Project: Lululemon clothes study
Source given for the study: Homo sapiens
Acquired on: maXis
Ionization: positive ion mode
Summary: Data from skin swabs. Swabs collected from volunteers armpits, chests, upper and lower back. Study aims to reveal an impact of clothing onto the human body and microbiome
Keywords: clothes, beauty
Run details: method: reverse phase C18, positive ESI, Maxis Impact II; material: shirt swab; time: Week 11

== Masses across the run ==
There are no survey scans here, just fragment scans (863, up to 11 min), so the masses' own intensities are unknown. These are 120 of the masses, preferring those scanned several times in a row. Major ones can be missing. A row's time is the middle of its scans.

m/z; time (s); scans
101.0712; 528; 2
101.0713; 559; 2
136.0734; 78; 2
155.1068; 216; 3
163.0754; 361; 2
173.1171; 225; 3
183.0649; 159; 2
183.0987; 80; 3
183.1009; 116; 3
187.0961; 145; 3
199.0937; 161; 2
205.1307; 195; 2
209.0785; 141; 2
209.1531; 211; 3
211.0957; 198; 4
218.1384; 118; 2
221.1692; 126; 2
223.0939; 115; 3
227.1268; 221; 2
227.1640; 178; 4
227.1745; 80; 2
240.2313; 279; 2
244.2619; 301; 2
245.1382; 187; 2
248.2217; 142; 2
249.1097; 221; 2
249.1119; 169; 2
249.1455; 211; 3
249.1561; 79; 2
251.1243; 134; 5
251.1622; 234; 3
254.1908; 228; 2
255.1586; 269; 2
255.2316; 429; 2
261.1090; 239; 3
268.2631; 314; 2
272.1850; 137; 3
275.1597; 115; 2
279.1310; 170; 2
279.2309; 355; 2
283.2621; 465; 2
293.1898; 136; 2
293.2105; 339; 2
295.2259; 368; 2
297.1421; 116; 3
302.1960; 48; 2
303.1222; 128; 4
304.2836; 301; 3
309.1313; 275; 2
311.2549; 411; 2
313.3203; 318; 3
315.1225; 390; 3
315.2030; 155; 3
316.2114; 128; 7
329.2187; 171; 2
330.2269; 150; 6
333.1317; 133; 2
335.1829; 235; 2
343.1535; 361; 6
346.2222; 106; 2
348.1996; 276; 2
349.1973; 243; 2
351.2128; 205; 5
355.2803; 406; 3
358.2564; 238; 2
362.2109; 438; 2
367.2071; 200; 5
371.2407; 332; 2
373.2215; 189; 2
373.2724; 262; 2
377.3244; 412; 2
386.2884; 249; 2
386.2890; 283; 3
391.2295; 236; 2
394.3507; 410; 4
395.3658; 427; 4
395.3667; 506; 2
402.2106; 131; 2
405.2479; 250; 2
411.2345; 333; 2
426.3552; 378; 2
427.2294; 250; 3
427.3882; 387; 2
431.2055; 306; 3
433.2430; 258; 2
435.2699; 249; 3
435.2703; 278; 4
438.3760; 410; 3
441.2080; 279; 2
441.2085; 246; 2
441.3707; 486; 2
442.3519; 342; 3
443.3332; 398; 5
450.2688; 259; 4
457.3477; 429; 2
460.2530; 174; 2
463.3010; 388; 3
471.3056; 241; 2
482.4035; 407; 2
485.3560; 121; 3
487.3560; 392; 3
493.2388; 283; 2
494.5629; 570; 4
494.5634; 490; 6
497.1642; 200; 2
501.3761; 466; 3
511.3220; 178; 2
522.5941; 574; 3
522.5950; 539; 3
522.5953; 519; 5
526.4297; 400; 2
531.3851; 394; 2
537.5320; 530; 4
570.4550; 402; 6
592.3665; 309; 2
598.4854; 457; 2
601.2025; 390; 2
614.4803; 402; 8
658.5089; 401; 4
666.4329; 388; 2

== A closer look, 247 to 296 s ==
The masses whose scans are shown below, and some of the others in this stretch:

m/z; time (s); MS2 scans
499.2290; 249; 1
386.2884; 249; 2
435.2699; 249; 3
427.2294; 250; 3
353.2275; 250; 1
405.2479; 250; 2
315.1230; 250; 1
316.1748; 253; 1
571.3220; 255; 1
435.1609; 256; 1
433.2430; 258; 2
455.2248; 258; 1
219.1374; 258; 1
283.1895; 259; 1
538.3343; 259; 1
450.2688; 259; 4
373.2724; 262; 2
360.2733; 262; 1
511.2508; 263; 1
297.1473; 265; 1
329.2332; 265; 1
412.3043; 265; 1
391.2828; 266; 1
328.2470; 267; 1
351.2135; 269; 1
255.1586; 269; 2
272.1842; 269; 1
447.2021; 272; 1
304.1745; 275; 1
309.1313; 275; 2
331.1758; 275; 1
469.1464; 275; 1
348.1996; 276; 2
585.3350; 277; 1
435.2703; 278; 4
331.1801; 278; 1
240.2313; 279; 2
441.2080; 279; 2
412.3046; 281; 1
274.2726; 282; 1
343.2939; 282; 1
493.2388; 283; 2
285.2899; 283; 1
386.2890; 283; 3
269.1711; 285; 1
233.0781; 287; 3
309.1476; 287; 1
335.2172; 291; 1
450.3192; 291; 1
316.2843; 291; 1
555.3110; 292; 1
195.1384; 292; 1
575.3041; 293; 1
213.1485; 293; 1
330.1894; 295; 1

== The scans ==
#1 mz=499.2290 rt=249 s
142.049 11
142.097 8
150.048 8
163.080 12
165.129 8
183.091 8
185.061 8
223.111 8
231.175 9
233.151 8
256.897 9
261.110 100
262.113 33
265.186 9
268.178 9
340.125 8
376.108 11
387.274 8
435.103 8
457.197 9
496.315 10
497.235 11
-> Ion C26H36NaO8+, likely [2M+Na]+ of C13H18O4; structure open. Estimated probability 0.87. Likely class: Benzene and substituted derivatives. Another ion of the same compound would help confirm this.
Peak formulas, by exact mass: 165.129 C11H17O+; 185.061 C12H9O2+; 231.175 C16H23O+; 233.151 C13H22NaO2+

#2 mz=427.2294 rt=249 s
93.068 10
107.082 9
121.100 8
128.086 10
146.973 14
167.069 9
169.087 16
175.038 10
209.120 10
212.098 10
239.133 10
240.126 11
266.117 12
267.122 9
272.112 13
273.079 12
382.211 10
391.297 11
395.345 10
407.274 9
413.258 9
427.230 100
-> Composition C20H36NaO8+; not identified further. Another ion of the same compound would help confirm this. Much of the strong signal is not assigned to this ion.

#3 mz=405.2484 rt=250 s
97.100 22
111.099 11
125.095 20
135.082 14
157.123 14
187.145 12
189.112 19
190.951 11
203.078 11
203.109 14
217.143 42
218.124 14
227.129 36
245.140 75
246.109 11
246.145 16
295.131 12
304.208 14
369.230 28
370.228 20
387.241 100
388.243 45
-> Best ion formula, uncertain: C20H37O8+.
Peak formulas, by exact mass: 97.100 C7H13+; 125.095 C8H13O+; 157.123 C9H17O2+; 189.112 C9H17O4+; 203.109 C13H15O2+; 217.143 C11H21O4+; 227.129 C12H19O4+; 245.140 C12H21O5+; 369.230 C20H33O6+ loss of 2 H2O; 387.241 C20H35O7+ loss of H2O

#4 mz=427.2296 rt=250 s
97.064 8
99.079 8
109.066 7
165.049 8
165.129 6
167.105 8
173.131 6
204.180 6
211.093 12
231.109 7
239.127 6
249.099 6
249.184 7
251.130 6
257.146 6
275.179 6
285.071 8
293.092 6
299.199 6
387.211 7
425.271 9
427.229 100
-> Composition C20H36NaO8+; not identified further. Another ion of the same compound would help confirm this.

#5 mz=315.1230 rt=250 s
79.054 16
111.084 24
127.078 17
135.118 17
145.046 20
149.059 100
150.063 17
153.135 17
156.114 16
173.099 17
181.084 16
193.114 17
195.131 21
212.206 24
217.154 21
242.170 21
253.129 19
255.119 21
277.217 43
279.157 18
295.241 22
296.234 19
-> Best ion formula, uncertain: C18H19O5+. A better scan would help confirm this. Much of the strong signal is not assigned to this ion.

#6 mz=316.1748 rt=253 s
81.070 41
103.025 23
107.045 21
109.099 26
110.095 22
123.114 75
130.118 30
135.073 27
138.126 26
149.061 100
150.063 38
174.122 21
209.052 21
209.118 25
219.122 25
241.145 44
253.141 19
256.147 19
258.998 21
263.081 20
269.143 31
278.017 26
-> Precursor loses C2H5NO2 to 241.145. Low-mass fragments fit 81.070 C6H9+.

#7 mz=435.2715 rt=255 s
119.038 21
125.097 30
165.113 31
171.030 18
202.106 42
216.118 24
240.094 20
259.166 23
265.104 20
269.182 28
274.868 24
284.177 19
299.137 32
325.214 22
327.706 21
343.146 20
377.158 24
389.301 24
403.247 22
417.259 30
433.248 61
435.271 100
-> Best ion formula, uncertain: C23H40NaO6+.

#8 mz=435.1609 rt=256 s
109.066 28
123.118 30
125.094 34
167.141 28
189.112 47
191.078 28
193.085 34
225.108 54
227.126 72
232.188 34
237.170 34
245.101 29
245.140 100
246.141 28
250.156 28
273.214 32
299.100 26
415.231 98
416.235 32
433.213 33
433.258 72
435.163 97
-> Low-mass fragments fit 123.118 C9H15+.

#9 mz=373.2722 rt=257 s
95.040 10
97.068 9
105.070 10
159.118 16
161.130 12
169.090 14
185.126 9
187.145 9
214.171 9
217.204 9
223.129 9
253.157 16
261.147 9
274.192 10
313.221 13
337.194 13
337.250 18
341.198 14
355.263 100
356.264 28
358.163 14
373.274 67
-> Composition C24H37O3+; not identified further. Estimated probability 0.92.
Peak formulas, by exact mass: 105.070 C8H9+; 159.118 C12H15+; 261.147 C16H21O3+; 337.250 C24H33O+ loss of 2 H2O; 355.263 C24H35O2+ loss of H2O; 373.274 C24H37O3+ (precursor)

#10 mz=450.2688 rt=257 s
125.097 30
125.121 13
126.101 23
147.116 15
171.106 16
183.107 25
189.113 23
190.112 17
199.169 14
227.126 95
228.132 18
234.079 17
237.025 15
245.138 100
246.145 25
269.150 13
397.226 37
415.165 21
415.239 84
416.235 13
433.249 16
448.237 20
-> Best ion formula, uncertain: C21H40NO9+.
Peak formulas, by exact mass: 125.097 C8H13O+; 147.116 C11H15+; 189.113 C9H17O4+; 199.169 C12H23O2+; 227.126 C12H19O4+; 234.079 C12H12NO4+; 237.025 C7H9O9+; 245.138 C12H21O5+; 397.226 C21H33O7+ loss of 2 H2O + NH3

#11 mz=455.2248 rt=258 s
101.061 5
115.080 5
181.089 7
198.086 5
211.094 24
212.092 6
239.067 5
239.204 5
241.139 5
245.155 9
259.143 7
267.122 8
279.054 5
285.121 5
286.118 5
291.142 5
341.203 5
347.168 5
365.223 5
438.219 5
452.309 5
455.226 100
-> Best ion formula, uncertain: C21H36NaO9+.
Peak formulas, by exact mass: 101.061 C5H9O2+; 211.094 C9H16NaO4+; 241.139 C11H22NaO4+; 245.155 C16H21O2+; 285.121 C10H21O9+; 455.226 C21H36NaO9+ (precursor)

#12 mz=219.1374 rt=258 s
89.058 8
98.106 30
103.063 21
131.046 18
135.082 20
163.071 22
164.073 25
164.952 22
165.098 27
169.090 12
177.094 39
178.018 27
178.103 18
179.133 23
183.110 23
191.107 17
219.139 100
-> Composition C14H19O2+; not identified further. A better scan would help confirm this. Much of the strong signal is not assigned to this ion.

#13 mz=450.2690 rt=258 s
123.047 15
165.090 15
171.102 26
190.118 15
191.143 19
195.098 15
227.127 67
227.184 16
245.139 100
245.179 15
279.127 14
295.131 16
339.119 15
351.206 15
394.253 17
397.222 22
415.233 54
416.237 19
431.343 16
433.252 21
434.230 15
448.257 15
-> Best ion formula, uncertain: C21H40NO9+.
Peak formulas, by exact mass: 165.090 C10H13O2+; 171.102 C9H15O3+; 191.143 C13H19O+; 227.127 C12H19O4+; 245.139 C12H21O5+; 397.222 C21H33O7+ loss of 2 H2O + NH3; 415.233 C21H35O8+ loss of H2O + NH3

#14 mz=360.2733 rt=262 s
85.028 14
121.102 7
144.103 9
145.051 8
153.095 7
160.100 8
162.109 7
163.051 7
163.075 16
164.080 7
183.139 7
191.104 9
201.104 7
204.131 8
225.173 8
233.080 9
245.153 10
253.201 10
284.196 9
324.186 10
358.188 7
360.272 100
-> Lipid: CAR 12:0;O (C19H37NO5, [M+H]+). The places of the oxygens and of any double bond are not determined.
Peak formulas, by exact mass: 85.028 C4H5O2+; 121.102 C9H13+; 144.103 C7H14NO2+; 145.051 C6H9O4+; 163.075 C10H11O2+; 183.139 C11H19O2+; 360.272 C19H38NO5+ (precursor)

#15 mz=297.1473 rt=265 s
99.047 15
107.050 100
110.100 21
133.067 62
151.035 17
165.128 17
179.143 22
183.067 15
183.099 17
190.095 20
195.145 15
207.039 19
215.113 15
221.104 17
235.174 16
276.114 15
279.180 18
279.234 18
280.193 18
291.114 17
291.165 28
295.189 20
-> Composition C19H21O3+; not identified further. A better scan would help confirm this. Much of the strong signal is not assigned to this ion.

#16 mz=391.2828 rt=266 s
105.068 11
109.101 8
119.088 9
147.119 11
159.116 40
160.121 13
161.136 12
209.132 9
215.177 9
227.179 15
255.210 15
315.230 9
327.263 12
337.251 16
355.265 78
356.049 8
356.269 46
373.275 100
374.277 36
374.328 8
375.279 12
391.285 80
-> Composition C24H39O4+; not identified further. Estimated probability 1.00. Likely class: Steroids and steroid derivatives.
Peak formulas, by exact mass: 105.068 C8H9+; 109.101 C8H13+; 159.116 C12H15+; 209.132 C16H17+; 215.177 C16H23+; 227.179 C17H23+; 255.210 C19H27+; 315.230 C21H31O2+ loss of C3H8O2; 337.251 C24H33O+ loss of 3 H2O; 355.265 C24H35O2+ loss of 2 H2O; 373.275 C24H37O3+ loss of H2O; 391.285 C24H39O4+ (precursor)

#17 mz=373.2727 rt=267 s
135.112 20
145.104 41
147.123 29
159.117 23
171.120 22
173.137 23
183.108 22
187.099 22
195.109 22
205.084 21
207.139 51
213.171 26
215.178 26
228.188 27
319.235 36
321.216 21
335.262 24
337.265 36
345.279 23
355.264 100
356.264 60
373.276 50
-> Best ion formula, uncertain: C24H37O3+. Much of the strong signal is not assigned to this ion.

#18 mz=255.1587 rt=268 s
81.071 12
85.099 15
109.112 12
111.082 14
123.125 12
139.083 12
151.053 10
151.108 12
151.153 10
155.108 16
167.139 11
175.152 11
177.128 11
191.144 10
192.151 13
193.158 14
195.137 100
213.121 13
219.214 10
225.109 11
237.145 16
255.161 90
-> Best ion formula, uncertain: C14H23O4+. A better scan would help confirm this. Estimated probability 0.78.
Peak formulas, by exact mass: 81.071 C6H9+; 111.082 C7H11O+; 155.108 C9H15O2+; 177.128 C12H17O+ loss of C2H6O3; 191.144 C13H19O+ loss of CH2O2 + H2O; 193.158 C13H21O+ loss of CH2O3; 195.137 C12H19O2+ loss of C2H4O2; 255.161 C14H23O4+ (precursor)

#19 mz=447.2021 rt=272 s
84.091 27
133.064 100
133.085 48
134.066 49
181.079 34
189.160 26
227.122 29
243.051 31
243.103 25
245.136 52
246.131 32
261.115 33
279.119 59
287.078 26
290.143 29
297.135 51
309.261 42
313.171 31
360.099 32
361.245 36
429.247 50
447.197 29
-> Best ion formula, uncertain: C24H31O8+. A better scan would help confirm this. Much of the strong signal is not assigned to this ion.

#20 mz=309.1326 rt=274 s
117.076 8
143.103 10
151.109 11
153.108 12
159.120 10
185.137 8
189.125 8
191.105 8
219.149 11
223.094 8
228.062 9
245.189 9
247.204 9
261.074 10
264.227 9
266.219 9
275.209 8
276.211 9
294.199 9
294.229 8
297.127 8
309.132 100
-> Best ion formula, uncertain: C14H22NaO6+. Another ion of the same compound would help confirm this.

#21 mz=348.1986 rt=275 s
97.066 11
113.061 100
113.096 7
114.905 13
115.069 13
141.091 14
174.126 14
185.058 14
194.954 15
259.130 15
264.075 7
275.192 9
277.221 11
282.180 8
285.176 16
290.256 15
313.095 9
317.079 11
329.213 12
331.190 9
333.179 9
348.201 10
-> Ion C16H30NO7+, likely [M+NH4]+ of C16H26O7; structure open. A better scan would help confirm this. Estimated probability 0.78.
Possible structures for C16H26O7 [M+NH4]+ (probability): 0.37 Tetraethylene glycol dimethacrylate, C=C(C)C(=O)OCCOCCOCCOCCOC(=O)C(=C)C; 0.63 other
Peak formulas, by exact mass: 97.066 C6H9O+; 113.061 C6H9O2+; 113.096 C7H13O+; 141.091 C8H13O2+; 185.058 C12H9O2+; 259.130 C16H19O3+; 348.201 C16H30NO7+ (precursor)

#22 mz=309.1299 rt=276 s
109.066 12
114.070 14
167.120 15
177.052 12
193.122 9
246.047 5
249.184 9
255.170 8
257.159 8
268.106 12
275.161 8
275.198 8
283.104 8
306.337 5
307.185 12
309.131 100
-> Best ion formula, uncertain: C14H22NaO6+. Another ion of the same compound would help confirm this.

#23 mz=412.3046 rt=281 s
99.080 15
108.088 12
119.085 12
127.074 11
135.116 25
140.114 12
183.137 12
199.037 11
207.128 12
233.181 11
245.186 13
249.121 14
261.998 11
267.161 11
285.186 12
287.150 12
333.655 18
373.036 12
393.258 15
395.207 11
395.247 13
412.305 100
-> Best ion formula, uncertain: C23H42NO5+. A better scan would help confirm this.

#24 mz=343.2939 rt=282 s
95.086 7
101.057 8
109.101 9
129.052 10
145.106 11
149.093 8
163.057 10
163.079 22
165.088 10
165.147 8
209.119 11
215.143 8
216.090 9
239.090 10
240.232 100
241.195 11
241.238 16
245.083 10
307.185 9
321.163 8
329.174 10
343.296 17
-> Best ion formula, uncertain: C19H39N2O3+. Estimated probability 0.90. Likely class: Carboxylic acids and derivatives.
Peak formulas, by exact mass: 95.086 C7H11+; 109.101 C8H13+; 149.093 C5H13N2O3+; 240.232 C15H30NO+; 343.296 C19H39N2O3+ (precursor)

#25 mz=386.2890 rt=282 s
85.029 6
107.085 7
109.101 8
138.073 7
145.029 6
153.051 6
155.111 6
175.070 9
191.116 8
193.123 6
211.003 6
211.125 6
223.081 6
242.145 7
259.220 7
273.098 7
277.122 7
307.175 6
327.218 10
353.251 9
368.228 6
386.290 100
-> Best ion formula, uncertain: C21H40NO5+. Another ion of the same compound would help confirm this.

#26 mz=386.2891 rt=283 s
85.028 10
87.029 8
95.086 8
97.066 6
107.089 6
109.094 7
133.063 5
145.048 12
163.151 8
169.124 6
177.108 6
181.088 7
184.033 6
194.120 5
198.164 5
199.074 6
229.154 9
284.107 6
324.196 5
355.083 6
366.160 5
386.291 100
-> Best ion formula, uncertain: C21H40NO5+. Another ion of the same compound would help confirm this.

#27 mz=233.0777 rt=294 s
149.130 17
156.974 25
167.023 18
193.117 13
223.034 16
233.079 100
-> Best ion formula, uncertain: C11H14NaO4+. A better scan would help confirm this.

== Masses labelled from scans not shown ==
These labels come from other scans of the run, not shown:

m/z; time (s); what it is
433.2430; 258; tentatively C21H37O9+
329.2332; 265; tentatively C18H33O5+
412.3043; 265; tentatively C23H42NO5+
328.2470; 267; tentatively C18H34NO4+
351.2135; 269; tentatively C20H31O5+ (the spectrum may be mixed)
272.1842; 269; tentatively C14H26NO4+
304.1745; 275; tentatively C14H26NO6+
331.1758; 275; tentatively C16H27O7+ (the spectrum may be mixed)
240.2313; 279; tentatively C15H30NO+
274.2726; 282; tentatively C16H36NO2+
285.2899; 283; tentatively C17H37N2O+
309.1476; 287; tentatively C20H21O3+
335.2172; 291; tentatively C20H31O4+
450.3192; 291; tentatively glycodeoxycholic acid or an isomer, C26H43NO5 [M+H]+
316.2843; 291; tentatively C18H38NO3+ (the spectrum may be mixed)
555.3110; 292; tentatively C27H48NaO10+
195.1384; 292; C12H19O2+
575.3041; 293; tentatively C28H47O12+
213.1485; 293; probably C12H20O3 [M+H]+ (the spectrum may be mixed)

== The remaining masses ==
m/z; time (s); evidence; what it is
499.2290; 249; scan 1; probably C13H18O4 [2M+Na]+
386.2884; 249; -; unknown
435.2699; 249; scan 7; tentatively C23H40NaO6+
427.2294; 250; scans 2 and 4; probably C20H36NaO8+ (the spectrum may be mixed)
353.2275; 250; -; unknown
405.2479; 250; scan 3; tentatively C20H37O8+
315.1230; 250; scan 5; tentatively C18H19O5+ (the spectrum may be mixed)
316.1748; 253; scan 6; unknown
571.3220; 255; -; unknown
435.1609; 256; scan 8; unknown
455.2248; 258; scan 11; tentatively C21H36NaO9+
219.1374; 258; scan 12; probably C14H19O2+ (the spectrum may be mixed)
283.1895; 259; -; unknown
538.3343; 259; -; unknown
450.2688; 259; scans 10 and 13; tentatively C21H40NO9+
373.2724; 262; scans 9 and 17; C24H37O3+
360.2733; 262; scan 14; CAR 12:0;O, C19H37NO5 [M+H]+
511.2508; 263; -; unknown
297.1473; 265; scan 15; probably C19H21O3+ (the spectrum may be mixed)
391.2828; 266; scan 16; C24H39O4+
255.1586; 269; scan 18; tentatively C14H23O4+
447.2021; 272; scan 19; tentatively C24H31O8+ (the spectrum may be mixed)
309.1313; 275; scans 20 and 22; tentatively C14H22NaO6+
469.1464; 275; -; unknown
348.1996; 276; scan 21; probably C16H26O7 [M+NH4]+
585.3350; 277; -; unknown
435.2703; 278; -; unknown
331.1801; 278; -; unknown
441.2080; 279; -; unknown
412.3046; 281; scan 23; tentatively C23H42NO5+
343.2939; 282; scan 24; tentatively C19H39N2O3+
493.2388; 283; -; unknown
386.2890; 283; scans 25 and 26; tentatively C21H40NO5+
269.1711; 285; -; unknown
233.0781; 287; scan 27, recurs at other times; tentatively C11H14NaO4+ (perhaps background, or a peak's tail)
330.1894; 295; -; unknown